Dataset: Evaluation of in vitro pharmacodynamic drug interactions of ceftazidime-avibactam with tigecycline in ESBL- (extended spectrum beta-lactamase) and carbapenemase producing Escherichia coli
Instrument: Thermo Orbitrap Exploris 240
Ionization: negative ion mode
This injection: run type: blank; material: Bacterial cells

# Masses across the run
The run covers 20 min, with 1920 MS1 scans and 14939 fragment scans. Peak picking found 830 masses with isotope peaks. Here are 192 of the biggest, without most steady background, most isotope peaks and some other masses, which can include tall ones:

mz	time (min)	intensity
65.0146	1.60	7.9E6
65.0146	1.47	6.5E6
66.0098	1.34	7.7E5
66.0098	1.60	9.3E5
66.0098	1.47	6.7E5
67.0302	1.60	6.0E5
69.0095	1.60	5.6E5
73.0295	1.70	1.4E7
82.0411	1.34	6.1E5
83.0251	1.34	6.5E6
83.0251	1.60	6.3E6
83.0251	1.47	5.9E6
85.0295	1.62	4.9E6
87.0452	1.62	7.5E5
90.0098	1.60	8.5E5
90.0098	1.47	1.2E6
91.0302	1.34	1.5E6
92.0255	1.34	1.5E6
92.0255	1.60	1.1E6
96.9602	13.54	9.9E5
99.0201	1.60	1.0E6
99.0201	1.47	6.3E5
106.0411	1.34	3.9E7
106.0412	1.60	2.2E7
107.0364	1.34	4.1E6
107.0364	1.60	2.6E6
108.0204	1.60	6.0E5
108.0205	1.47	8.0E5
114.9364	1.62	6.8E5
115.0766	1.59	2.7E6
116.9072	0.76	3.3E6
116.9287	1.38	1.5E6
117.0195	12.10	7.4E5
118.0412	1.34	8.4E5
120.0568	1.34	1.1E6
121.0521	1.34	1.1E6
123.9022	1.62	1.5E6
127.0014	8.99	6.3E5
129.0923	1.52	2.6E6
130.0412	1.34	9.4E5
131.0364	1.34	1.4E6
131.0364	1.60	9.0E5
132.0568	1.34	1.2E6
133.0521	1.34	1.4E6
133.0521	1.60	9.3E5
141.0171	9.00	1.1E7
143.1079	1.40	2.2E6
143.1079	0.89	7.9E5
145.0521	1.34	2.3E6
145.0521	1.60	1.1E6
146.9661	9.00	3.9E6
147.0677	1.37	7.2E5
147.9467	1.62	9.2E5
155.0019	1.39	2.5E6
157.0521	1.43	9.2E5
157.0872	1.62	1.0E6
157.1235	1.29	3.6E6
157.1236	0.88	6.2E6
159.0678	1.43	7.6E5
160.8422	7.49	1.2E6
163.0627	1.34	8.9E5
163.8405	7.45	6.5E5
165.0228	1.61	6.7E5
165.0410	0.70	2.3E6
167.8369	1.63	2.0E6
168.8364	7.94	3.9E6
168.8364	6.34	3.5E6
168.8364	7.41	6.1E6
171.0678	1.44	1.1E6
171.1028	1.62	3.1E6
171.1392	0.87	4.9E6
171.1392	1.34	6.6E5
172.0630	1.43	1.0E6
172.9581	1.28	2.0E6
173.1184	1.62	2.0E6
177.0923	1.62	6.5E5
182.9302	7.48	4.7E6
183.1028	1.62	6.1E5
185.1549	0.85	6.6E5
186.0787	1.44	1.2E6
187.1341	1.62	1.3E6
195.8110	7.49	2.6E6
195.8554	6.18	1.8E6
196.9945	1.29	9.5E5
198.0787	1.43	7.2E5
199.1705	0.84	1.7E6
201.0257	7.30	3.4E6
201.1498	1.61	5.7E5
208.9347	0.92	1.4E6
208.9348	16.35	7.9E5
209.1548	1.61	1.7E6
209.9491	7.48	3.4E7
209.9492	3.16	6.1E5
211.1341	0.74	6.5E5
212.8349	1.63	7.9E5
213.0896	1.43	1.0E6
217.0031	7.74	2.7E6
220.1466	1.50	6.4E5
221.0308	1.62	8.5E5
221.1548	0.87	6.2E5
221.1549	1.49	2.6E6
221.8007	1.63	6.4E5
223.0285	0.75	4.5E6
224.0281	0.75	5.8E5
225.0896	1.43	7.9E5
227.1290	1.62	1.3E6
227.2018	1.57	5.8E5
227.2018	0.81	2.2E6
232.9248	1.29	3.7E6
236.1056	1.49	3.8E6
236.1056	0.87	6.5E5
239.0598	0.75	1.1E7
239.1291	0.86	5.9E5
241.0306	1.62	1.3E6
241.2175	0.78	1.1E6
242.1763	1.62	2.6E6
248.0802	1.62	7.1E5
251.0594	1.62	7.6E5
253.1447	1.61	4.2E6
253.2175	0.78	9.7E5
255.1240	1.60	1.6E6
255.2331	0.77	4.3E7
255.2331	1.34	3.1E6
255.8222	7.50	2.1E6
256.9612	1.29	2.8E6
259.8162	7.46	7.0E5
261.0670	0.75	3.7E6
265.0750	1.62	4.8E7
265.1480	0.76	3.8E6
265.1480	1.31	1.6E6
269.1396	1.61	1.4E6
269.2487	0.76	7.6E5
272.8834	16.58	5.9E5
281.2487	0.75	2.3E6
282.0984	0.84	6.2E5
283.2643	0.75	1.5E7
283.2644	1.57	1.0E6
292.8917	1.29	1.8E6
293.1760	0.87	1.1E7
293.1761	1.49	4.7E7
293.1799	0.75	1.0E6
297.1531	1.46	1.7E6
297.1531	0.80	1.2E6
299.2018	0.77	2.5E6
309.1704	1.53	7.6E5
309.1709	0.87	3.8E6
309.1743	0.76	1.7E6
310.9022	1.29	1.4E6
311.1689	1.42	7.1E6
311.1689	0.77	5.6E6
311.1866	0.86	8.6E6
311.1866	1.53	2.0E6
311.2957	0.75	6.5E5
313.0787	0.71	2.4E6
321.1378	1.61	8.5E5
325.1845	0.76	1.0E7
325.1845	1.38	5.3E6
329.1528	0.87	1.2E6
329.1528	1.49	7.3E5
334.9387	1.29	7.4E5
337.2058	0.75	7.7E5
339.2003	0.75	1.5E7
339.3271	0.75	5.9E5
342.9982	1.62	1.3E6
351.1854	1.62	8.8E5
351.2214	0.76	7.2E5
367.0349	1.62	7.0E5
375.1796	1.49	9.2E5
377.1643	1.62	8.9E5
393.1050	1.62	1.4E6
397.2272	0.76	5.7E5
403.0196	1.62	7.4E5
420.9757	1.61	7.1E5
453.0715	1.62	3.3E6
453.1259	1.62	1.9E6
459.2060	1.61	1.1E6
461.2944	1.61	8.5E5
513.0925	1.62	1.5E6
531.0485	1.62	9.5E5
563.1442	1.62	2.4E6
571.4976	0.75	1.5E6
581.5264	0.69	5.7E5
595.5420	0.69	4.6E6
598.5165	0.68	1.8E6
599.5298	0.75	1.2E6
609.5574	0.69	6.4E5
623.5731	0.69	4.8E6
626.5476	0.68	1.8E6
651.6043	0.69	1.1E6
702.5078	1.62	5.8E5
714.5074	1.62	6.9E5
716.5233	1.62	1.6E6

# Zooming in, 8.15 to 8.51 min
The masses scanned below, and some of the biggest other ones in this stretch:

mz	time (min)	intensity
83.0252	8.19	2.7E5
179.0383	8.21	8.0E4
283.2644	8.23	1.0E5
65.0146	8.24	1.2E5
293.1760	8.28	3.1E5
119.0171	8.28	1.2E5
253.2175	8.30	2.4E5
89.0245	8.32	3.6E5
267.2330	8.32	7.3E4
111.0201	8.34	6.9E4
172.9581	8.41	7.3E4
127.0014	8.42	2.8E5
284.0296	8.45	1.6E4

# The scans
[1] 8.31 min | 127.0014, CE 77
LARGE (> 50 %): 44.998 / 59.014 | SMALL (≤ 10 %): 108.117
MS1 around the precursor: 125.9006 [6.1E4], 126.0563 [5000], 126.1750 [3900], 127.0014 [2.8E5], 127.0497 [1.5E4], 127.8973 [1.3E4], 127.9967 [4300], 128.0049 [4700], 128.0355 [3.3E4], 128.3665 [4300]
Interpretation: Reads as salt cluster ion (C3H4O4Na-). This scan alone may not settle the call. (p = 0.94)

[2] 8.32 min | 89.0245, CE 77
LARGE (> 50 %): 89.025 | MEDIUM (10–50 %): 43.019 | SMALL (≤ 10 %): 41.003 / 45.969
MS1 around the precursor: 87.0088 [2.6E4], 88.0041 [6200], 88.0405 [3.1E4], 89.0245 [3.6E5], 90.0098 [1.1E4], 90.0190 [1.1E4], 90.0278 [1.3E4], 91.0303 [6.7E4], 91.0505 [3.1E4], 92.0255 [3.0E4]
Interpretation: Tentative composition C3H5O3-. (p = 0.89).
Fragment ions: m/z 41.003 C2HO-; m/z 43.019 C2H3O-; m/z 89.025 C3H5O3- (precursor)

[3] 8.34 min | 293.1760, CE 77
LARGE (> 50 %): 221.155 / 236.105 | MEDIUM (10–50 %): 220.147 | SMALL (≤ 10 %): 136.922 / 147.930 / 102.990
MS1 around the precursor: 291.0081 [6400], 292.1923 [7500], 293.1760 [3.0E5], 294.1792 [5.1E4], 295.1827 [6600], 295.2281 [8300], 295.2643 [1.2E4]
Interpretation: Formula candidates: C17H25O4-, score 0.76. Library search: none.

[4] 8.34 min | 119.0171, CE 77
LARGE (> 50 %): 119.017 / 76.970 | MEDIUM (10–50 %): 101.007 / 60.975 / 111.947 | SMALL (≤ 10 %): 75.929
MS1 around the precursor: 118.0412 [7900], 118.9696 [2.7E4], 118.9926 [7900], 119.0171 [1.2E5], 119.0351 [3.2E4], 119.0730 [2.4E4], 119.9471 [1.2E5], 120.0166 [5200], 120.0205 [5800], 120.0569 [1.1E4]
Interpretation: Ion C4H7O2S-, likely [M-H]- of C4H8O2S; structure open. (p = 0.73).
Ranked candidates for C4H8O2S [M-H]-: 4-sulfanylbutanoic acid, O=C(O)CCCS (0.25); not listed (0.75)
Fragment ions: m/z 60.975 CHOS-; m/z 76.970 CHO2S-; m/z 101.007 C4H5OS-; m/z 119.017 C4H7O2S- (precursor)

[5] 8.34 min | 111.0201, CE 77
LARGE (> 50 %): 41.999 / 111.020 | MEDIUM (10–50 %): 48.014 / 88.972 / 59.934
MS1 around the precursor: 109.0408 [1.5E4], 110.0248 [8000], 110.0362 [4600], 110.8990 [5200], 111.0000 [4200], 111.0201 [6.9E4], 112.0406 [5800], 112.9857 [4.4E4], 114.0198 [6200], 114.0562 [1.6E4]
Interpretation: The ion is C4H3N2O2-. (p = 0.98). Likely class: Diazines. This scan alone may not settle the call.
Fragment ions: m/z 41.999 CNO-; m/z 111.020 C4H3N2O2- (precursor)

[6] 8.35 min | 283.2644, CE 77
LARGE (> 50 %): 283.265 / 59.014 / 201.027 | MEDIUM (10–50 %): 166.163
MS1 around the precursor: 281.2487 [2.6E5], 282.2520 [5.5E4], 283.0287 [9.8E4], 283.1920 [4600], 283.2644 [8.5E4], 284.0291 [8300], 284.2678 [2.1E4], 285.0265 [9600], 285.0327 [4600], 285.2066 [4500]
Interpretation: Tentative composition C18H35O2-. (p = 0.68) The spectrum may be mixed.
Ranked candidates for C18H36O2 [M-H]-: Palmityl acetate, CCCCCCCCCCCCCCCCOC(C)=O (0.25); not listed (0.75)
Fragment ions: m/z 59.014 C2H3O2-; m/z 283.265 C18H35O2- (precursor)

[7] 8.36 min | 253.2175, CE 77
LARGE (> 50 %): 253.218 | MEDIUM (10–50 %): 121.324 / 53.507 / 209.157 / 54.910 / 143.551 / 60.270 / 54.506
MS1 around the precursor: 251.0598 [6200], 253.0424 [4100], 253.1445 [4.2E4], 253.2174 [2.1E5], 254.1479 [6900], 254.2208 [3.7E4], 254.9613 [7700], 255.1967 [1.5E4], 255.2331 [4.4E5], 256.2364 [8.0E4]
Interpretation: The ion is C16H29O2-. This scan alone may not settle the call.

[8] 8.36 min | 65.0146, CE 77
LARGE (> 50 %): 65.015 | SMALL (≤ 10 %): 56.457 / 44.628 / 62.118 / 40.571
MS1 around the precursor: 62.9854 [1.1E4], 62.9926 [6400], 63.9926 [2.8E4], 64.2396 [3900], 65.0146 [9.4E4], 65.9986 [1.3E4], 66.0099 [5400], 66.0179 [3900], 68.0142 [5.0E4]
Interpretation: Tentative composition C3HN2-. This scan alone may not settle the call.

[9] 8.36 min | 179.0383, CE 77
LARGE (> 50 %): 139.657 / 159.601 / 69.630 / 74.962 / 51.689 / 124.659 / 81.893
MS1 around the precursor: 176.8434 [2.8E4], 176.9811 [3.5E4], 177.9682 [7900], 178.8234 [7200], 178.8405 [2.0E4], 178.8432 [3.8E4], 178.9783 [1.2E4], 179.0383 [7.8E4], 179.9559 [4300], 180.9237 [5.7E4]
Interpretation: Tentative composition C6H11O4S-. This ion alone may not settle the call. Much of the strong signal is not assigned to this ion.

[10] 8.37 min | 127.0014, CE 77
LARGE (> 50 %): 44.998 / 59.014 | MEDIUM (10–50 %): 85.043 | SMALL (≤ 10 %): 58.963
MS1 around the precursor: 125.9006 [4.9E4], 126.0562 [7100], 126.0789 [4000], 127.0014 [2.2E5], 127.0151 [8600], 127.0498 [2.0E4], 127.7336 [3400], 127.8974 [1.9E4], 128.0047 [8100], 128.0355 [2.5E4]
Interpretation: Reads as salt cluster ion (C3H4O4Na-). (p = 0.96)

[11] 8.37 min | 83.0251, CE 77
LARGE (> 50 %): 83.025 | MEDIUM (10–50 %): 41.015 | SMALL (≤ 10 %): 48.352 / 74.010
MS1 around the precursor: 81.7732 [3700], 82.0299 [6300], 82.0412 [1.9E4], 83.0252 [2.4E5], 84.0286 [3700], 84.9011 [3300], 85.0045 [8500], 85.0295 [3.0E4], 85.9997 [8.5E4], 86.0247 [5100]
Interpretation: Ion C3H3N2O-, likely [M-H]- of C3H4N2O; structure open. This scan alone may not settle the call. (p = 0.73).
Ranked candidates for C3H4N2O [M-H]-: 1,3-Dihydroimidazol-2-one, O=c1[nH]cc[nH]1 (0.26); Cyanoacetamide, N#CCC(N)=O (0.03); not listed (0.71)

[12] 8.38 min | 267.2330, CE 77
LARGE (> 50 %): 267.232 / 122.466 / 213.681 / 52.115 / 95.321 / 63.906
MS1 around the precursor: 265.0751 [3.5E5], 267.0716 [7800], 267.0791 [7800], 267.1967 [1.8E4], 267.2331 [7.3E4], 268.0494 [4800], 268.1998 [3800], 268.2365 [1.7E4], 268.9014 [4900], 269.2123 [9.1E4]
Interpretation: Tentative composition C17H31O2-. This scan alone may not settle the call. Much of the strong signal is not assigned to this ion.

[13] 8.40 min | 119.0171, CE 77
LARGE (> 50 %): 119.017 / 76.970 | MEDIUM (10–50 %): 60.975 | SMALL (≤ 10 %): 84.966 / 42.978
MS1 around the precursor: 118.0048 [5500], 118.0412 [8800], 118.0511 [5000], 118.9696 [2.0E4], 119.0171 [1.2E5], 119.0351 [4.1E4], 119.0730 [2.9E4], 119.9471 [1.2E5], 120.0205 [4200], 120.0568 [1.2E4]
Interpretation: The ion is C4H7O2S-. This scan alone may not settle the call. (p = 0.97).
Ranked candidates for C4H8O2S [M-H]-: 4-sulfanylbutanoic acid, O=C(O)CCCS (0.22); not listed (0.78)
Fragment ions: m/z 60.975 CHOS-; m/z 76.970 CHO2S-; m/z 119.017 C4H7O2S- (precursor)

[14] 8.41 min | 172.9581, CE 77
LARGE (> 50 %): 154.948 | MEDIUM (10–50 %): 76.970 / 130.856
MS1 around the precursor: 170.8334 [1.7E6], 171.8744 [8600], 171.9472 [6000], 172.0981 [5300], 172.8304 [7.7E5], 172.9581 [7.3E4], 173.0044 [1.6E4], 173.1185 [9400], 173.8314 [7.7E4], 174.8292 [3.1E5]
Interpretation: Tentative composition C2H5O5S2-. (p = 0.69) The spectrum may be mixed.
Fragment ions: m/z 76.970 CHO2S-; m/z 154.948 C2H3O4S2-

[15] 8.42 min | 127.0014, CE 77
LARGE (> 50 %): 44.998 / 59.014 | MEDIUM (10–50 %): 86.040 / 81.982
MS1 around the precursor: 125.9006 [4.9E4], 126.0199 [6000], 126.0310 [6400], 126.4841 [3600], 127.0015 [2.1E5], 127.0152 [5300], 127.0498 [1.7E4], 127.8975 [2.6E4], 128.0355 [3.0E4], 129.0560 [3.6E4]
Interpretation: Reads as salt cluster ion (C3H4O4Na-). (p = 0.97)

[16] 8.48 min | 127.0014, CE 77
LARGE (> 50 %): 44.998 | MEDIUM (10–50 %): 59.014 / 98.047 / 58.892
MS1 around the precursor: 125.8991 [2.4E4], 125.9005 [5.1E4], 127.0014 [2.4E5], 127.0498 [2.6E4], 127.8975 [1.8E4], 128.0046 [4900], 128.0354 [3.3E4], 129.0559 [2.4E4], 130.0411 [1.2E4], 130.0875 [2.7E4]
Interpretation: Reads as salt cluster ion (C3H4O4Na-). (p = 0.97)

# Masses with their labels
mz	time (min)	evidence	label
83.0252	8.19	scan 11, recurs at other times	probably C3H4N2O [M-H]- (perhaps background, or a peak's tail)
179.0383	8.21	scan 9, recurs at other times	tentatively C6H11O4S- (the spectrum may be mixed) (perhaps background, or a peak's tail)
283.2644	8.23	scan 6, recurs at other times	tentatively C18H35O2- (the spectrum may be mixed) (perhaps background, or a peak's tail)
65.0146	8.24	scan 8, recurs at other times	tentatively C3HN2- (perhaps background, or a peak's tail)
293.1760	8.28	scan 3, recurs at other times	unknown (perhaps background, or a peak's tail)
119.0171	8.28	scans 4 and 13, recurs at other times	probably C4H8O2S [M-H]- (perhaps background, or a peak's tail)
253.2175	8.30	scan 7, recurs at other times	probably C16H29O2- (perhaps background, or a peak's tail)
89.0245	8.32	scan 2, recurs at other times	tentatively C3H5O3- (perhaps background, or a peak's tail)
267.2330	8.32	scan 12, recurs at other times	tentatively C17H31O2- (the spectrum may be mixed) (perhaps background, or a peak's tail)
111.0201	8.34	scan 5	probably C4H3N2O2-
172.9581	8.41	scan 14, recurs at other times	tentatively C2H5O5S2- (the spectrum may be mixed) (perhaps background, or a peak's tail)
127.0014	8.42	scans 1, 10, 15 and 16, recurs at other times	probably a salt cluster ion (perhaps background, or a peak's tail)
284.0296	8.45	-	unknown